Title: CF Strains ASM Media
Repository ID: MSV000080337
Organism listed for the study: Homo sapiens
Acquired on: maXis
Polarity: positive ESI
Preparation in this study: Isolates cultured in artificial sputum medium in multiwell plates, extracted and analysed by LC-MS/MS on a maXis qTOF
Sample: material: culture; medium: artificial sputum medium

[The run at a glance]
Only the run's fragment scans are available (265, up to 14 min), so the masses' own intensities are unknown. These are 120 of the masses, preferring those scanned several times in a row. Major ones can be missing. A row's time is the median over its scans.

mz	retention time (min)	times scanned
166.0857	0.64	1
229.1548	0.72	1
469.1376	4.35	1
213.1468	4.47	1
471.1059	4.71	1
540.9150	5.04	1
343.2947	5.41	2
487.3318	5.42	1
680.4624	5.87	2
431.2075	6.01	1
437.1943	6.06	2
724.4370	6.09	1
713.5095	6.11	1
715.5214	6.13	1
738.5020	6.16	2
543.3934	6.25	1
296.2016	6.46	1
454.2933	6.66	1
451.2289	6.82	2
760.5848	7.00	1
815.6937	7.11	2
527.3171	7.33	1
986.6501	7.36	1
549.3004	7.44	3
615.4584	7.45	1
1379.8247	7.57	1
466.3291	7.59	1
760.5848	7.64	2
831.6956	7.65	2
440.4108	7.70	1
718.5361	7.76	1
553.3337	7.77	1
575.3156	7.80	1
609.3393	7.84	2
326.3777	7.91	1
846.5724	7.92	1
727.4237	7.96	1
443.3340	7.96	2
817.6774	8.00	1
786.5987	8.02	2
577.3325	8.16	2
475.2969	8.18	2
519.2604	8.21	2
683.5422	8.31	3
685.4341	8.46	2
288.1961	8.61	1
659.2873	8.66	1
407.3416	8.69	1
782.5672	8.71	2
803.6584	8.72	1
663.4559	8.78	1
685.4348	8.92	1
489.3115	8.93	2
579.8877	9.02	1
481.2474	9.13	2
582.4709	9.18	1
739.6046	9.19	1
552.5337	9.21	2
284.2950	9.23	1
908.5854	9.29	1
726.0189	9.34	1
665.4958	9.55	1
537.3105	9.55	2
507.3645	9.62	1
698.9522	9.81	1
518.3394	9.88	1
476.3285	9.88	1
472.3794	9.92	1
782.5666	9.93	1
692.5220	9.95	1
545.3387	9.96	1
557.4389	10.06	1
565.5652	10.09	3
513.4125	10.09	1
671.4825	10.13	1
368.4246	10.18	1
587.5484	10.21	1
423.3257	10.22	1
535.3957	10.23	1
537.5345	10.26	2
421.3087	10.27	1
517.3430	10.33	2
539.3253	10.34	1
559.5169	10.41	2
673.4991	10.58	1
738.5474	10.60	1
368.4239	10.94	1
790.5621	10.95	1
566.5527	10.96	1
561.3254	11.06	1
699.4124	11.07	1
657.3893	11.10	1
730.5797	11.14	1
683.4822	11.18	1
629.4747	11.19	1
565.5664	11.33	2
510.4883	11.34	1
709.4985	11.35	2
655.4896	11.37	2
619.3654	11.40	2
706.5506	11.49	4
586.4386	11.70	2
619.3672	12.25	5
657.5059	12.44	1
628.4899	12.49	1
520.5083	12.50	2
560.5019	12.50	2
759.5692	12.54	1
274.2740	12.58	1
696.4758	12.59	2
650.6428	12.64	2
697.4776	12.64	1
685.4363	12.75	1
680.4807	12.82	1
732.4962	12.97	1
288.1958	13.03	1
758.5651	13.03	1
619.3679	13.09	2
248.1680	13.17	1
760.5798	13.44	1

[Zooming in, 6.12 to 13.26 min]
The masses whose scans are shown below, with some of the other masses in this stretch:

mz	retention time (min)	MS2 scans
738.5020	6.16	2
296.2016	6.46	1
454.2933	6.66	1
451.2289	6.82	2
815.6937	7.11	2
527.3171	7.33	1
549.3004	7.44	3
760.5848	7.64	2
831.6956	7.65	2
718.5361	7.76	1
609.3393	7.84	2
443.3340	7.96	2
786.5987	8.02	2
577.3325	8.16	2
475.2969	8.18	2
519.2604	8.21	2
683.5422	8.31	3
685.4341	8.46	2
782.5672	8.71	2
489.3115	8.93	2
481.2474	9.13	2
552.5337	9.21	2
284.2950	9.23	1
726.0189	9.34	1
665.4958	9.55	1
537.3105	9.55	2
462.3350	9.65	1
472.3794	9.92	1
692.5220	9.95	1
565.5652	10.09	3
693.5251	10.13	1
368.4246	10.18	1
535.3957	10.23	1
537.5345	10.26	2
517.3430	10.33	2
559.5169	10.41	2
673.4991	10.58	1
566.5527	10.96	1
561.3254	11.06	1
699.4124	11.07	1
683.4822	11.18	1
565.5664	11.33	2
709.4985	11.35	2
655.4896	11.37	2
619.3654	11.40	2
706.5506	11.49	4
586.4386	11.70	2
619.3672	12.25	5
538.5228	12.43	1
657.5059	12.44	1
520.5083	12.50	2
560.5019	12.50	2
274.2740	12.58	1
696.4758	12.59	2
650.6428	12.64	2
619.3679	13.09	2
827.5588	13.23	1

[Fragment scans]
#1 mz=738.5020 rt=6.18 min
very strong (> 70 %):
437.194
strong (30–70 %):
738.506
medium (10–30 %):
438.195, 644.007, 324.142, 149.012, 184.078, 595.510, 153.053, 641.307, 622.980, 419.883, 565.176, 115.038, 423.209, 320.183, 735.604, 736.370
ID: Ion formula probably C41H73NO8P+. This scan alone may not settle the call.

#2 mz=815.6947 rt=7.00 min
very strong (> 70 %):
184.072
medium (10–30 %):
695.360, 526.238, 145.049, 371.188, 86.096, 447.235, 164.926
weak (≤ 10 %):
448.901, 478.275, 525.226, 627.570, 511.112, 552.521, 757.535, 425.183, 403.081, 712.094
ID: Probably SM 42:1;O2, C47H95N2O6P, as [M+H]+. This scan alone may not settle the call.
Fragment ions:
- 184.072 C5H15NO4P+
- 86.096 C5H12N+

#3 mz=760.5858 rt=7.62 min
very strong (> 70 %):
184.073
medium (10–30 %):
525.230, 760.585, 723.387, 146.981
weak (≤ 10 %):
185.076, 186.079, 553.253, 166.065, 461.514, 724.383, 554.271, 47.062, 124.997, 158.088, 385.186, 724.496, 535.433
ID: Probably PC 34:1, C42H82NO8P, as [M+H]+.
Fragment ions:
- 760.585 C42H83NO8P+ precursor
- 535.433 C33H59O5+
- 184.073 C5H15NO4P+
- 166.065 C12H8N+

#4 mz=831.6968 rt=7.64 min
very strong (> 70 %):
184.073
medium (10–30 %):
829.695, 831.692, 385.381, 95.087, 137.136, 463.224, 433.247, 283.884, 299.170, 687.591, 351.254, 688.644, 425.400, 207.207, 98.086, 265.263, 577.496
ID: A weak lead: SM 42:1;O3, C47H95N2O7P, [M+H]+.
Fragment ions:
- 831.692 C47H96N2O7P+ precursor
- 577.496 C33H70O5P+
- 265.263 C17H33N2+
- 184.073 C5H15NO4P+
- 95.087 C7H11+

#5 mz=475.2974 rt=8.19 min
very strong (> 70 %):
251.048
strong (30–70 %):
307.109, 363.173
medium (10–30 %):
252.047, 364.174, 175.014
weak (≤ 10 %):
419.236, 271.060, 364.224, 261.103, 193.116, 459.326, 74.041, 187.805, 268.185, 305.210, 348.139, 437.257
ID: Ion C28H44O4P+, likely [M+H]+ of C28H43O4P; structure open. This scan alone may not settle the call.
Structure candidates for C28H43O4P [M+H]+, most likely first:
- 0.15 bis(4-tert-butylphenyl) 2-ethylhexyl phosphate, CCCCC(CC)COP(=O)(Oc1ccc(C(C)(C)C)cc1)Oc1ccc(C(C)(C)C)cc1
- 0.13 CC(C)(C)CC(C)(C)c1ccc(OP(=O)(O)Oc2ccc(C(C)(C)CC(C)(C)C)cc2)cc1
- 0.04 bis(2,4-ditert-butylphenyl) hydrogen phosphate, CC(C)(C)c1ccc(OP(=O)(O)Oc2ccc(C(C)(C)C)cc2C(C)(C)C)c(C(C)(C)C)c1
- 0.68 other
Fragment ions:
- 419.236 C24H36O4P+
- 363.173 C20H28O4P+
- 307.109 C16H20O4P+

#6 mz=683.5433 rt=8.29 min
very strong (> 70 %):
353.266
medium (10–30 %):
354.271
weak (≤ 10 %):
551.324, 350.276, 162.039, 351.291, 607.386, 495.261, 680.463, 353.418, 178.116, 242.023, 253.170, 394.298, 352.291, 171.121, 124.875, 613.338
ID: The ion is C38H76NaO8+. This scan alone may not settle the call.
Fragment ions:
- 351.291 C22H39O3+

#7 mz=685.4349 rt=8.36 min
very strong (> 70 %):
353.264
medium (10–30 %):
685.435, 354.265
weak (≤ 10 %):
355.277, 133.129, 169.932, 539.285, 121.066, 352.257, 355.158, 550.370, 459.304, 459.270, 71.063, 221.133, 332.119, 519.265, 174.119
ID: Ion formula probably C42H63NaO4P+. This ion alone may not settle the call.

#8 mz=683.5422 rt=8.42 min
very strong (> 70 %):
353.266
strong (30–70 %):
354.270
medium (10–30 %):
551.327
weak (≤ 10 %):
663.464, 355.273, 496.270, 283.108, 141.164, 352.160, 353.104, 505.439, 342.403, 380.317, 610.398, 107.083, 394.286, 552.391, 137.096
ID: The ion is C38H76NaO8+. This scan alone may not settle the call.

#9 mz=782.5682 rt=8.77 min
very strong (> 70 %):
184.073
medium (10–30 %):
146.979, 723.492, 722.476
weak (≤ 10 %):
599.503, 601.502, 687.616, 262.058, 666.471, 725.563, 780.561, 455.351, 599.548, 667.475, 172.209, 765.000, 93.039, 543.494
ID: Probably PC 36:4, C44H80NO8P, as [M+H]+.
Fragment ions:
- 723.492 C41H72O8P+
- 667.475 C38H68O7P+
- 599.503 C39H67O4+
- 184.073 C5H15NO4P+

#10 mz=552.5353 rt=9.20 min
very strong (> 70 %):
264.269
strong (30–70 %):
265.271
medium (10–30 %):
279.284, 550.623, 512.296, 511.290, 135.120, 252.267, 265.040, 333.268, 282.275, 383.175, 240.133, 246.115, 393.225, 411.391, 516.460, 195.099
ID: Ion C35H70NO3+, likely [M+H]+ of C35H69NO3; structure open. Some main peaks are unassigned, so the spectrum may be mixed.

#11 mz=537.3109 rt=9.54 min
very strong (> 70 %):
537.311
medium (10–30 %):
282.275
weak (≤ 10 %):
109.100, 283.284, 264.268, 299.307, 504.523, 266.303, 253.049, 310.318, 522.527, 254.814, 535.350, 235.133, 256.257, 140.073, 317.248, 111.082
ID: Ion formula probably C33H42N2NaO3+. This ion alone may not settle the call.

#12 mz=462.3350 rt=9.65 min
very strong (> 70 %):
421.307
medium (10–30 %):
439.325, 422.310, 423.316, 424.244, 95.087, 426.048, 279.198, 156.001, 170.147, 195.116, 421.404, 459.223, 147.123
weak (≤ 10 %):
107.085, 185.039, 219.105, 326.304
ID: By mass alone: 147.123 C5H15N4O+, 95.087 C7H11+. Candidate ion formulas, none certain: C31H44NO2+ 0.12.

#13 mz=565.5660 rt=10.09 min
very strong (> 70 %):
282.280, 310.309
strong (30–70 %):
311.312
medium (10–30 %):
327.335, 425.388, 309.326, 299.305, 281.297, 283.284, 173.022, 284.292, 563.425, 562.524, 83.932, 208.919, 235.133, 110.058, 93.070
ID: Ion formula probably C36H73N2O2+.

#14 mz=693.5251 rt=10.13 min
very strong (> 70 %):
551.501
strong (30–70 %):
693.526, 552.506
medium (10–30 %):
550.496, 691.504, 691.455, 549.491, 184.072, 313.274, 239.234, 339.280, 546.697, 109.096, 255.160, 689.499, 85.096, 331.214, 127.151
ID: Ion formula probably C37H75NO8P+. What was isolated is the M+1 isotope of that ion.

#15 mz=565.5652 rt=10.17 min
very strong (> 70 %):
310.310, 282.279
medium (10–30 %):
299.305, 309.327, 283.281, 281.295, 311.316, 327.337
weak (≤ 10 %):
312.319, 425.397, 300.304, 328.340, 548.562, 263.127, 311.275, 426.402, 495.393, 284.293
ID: Likely N-[2-(hexadecanoylamino)ethyl]octadecanamide, CCCCCCCCCCCCCCCCCC(=O)NCCNC(=O)CCCCCCCCCCCCCCC or a close isomer (C36H72N2O2, [M+H]+).
Fragment ions:
- 327.337 C20H43N2O+
- 310.310 C20H40NO+
- 309.327 C20H41N2+
- 299.305 C18H39N2O+
- 284.293 C18H38NO+
- 282.279 C18H36NO+
- 281.295 C18H37N2+

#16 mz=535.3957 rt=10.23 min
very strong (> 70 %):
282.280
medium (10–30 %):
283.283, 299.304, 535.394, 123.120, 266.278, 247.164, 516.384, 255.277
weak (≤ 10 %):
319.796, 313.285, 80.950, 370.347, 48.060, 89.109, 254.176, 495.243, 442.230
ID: A weak lead: HexCer 21:1;O2, C27H51NO8, [M+NH4]+. This scan alone may not settle the call.
Fragment ions:
- 535.394 C27H55N2O8+ precursor
- 370.347 C26H44N+
- 313.285 C18H37N2O2+
- 299.304 C18H39N2O+
- 282.280 C18H36NO+
- 254.176 C14H24NO3+
- 247.164 C11H23N2O4+
- 89.109 C4H13N2+

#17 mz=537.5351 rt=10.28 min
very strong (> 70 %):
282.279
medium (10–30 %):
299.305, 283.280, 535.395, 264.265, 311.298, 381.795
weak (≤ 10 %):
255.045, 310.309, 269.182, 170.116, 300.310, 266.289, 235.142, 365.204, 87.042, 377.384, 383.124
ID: Ion C34H69N2O2+, likely [M+H]+ of C34H68N2O2; structure open. Likely class: Fatty Acyls.
Structure candidates for C34H68N2O2 [M+H]+, most likely first:
- 0.38 N-[2-(hexadecanoylamino)ethyl]hexadecanamide, CCCCCCCCCCCCCCCC(=O)NCCNC(=O)CCCCCCCCCCCCCCC
- 0.03 2-hexyl-N-[2-(2-hexyldecanoylamino)ethyl]decanamide, CCCCCCCCC(CCCCCC)C(=O)NCCNC(=O)C(CCCCCC)CCCCCCCC
- 0.59 other
Fragment ions:
- 310.309 C20H40NO+
- 299.305 C18H39N2O+
- 282.279 C18H36NO+

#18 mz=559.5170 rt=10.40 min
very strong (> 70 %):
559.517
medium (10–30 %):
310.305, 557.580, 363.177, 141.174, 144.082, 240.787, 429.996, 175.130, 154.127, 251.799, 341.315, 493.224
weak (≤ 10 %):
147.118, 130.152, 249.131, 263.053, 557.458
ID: Ion formula probably C34H68N2NaO2+. This ion alone may not settle the call.

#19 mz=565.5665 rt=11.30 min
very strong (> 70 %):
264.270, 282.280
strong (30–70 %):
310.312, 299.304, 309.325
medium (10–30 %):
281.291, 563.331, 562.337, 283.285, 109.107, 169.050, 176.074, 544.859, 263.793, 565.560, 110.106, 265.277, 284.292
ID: Ion formula probably C36H73N2O2+.
Structure candidates for C36H72N2O2 [M+H]+, most likely first:
- 0.20 N-[2-(hexadecanoylamino)ethyl]octadecanamide, CCCCCCCCCCCCCCCCCC(=O)NCCNC(=O)CCCCCCCCCCCCCCC
- 0.04 N-[4-(hexadecanoylamino)butyl]hexadecanamide, CCCCCCCCCCCCCCCC(=O)NCCCCNC(=O)CCCCCCCCCCCCCCC
- 0.76 other
Fragment ions:
- 565.560 C36H73N2O2+ precursor
- 310.312 C20H40NO+
- 309.325 C20H41N2+
- 299.304 C18H39N2O+
- 282.280 C18H36NO+
- 264.270 C18H34N+

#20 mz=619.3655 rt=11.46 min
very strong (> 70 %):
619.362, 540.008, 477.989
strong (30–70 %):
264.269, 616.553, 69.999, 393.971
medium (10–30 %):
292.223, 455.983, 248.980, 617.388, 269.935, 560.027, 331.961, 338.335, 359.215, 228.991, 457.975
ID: No annotation.

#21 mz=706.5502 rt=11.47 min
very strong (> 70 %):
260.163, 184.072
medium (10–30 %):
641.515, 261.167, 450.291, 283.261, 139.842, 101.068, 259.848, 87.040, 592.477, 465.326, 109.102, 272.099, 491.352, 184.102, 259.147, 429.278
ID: By mass alone: 109.102 C8H13+.

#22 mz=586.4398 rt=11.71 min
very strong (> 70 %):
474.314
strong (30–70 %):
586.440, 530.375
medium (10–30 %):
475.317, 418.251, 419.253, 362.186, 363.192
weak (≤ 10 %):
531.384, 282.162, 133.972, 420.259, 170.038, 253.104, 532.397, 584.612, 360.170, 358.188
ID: Ion C36H61NO3P+, likely [M+H]+ of C36H60NO3P; structure open.
Structure candidates for C36H60NO3P [M+H]+, most likely first:
- 0.11 CCCCN(CCCC)P(=O)(Oc1ccc(C(C)(C)C)cc1C(C)(C)C)Oc1ccc(C(C)(C)C)cc1C(C)(C)C (in silico)
- 0.03 CC(C)(C)c1cc(C(C)(C)C)c(OP(N)(=O)Oc2c(C(C)(C)C)cc(C(C)(C)C)cc2C(C)(C)C)c(C(C)(C)C)c1 (in silico)
- 0.86 other
Fragment ions:
- 586.440 C36H61NO3P+ precursor
- 530.375 C32H53NO3P+
- 474.314 C28H45NO3P+
- 418.251 C24H37NO3P+
- 362.186 C20H29NO3P+
- 360.170 C20H27NO3P+

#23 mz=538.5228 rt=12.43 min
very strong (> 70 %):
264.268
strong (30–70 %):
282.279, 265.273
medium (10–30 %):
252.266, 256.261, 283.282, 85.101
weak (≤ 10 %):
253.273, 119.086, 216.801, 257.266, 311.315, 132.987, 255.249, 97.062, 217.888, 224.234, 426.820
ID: [M+H]+ of Cer 18:1;O2/16:0, C34H67NO3 (rule-based lipid annotation). Double-bond positions are not determined.
Fragment ions:
- 282.279 C18H36NO+
- 264.268 C18H34N+
- 119.086 C9H11+
- 85.101 C6H13+

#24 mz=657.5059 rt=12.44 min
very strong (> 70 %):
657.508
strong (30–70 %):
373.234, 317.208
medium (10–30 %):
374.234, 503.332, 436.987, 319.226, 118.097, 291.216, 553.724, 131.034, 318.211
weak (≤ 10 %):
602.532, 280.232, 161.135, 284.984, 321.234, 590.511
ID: By mass alone: 118.097 C4H12N3O+.

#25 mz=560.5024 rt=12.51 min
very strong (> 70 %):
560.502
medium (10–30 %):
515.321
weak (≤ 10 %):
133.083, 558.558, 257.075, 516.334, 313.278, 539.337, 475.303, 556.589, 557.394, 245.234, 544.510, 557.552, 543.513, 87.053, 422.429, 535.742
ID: Comes out with scan 23, and together they fit one molecule, C34H67NO3, as [M+H]+ there and [M+Na]+ here. The ion is then C34H67NNaO3+.

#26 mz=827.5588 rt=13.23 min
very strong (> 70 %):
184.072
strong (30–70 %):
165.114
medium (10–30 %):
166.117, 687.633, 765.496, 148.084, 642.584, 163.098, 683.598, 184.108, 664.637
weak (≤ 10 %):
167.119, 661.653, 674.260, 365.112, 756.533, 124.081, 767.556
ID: A weak lead: PC 36:6;O2, C44H76NO10P, [M+NH4]+. This scan alone may not settle the call.
Fragment ions:
- 642.584 C42H76NO3+
- 184.072 C5H15NO4P+

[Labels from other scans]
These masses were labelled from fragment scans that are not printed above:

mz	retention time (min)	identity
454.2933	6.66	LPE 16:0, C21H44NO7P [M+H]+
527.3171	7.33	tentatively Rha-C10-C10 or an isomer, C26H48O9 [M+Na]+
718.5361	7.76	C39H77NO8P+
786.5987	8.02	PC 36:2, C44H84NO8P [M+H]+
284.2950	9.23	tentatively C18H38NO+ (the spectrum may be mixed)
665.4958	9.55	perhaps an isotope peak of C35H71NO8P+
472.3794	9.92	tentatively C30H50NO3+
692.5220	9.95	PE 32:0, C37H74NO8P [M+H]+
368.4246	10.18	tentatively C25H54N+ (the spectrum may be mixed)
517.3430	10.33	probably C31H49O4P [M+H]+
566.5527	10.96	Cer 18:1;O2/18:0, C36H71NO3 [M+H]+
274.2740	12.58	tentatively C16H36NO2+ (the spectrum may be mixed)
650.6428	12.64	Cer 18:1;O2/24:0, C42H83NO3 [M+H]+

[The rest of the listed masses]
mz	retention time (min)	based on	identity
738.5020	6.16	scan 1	tentatively C41H73NO8P+
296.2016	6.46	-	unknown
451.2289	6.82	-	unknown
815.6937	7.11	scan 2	likely SM 42:1;O2, C47H95N2O6P [M+H]+
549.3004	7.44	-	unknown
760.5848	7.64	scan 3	likely PC 34:1, C42H82NO8P [M+H]+
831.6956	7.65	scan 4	tentatively SM 42:1;O3, C47H95N2O7P [M+H]+
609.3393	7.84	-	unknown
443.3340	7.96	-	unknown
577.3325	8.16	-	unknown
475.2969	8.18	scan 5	probably C28H43O4P [M+H]+
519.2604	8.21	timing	probably [M+2Na-H]+ of the molecule that gives 475.2969 (C28H43O4P)
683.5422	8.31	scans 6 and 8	probably C38H76NaO8+
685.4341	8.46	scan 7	tentatively C42H63NaO4P+
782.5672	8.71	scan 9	likely PC 36:4, C44H80NO8P [M+H]+
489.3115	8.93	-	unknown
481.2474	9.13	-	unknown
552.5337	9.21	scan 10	probably C35H69NO3 [M+H]+ (the spectrum may be mixed)
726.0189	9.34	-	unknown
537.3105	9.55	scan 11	tentatively C33H42N2NaO3+
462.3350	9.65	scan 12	unknown
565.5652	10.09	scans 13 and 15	likely N-[2-(hexadecanoylamino)ethyl]octadecanamide or an isomer, C36H72N2O2 [M+H]+, usually a lab contaminant
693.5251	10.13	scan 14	perhaps an isotope peak of C37H75NO8P+
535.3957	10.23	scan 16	tentatively HexCer 21:1;O2, C27H51NO8 [M+NH4]+
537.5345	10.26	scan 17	probably C34H68N2O2 [M+H]+
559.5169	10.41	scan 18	tentatively C34H68N2NaO2+
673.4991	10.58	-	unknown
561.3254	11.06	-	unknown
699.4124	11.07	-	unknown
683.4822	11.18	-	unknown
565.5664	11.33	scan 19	tentatively C36H73N2O2+
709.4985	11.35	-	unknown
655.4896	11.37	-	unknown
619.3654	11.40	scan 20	unknown
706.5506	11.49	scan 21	unknown
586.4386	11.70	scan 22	probably C36H60NO3P [M+H]+
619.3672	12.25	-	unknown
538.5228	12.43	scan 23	Cer 18:1;O2/16:0, C34H67NO3 [M+H]+
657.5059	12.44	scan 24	unknown
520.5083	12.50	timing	probably [M+H-H2O]+ of the molecule that gives 538.5228 (Cer 18:1;O2/16:0)
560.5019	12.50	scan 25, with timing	probably [M+Na]+ of the molecule that gives 538.5228 (Cer 18:1;O2/16:0)
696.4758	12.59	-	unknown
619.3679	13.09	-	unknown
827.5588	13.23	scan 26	tentatively PC 36:6;O2, C44H76NO10P [M+NH4]+

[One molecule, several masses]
- At 8.18 min, 2 masses probably come from one molecule, C28H43O4P: 475.2969 [M+H]+ and 519.2604 [M+2Na-H]+.
- At 12.43 min, 3 masses probably come from one molecule, Cer 18:1;O2/16:0 (C34H67NO3): 538.5228 [M+H]+, 560.5019 [M+Na]+ and 520.5083 [M+H-H2O]+.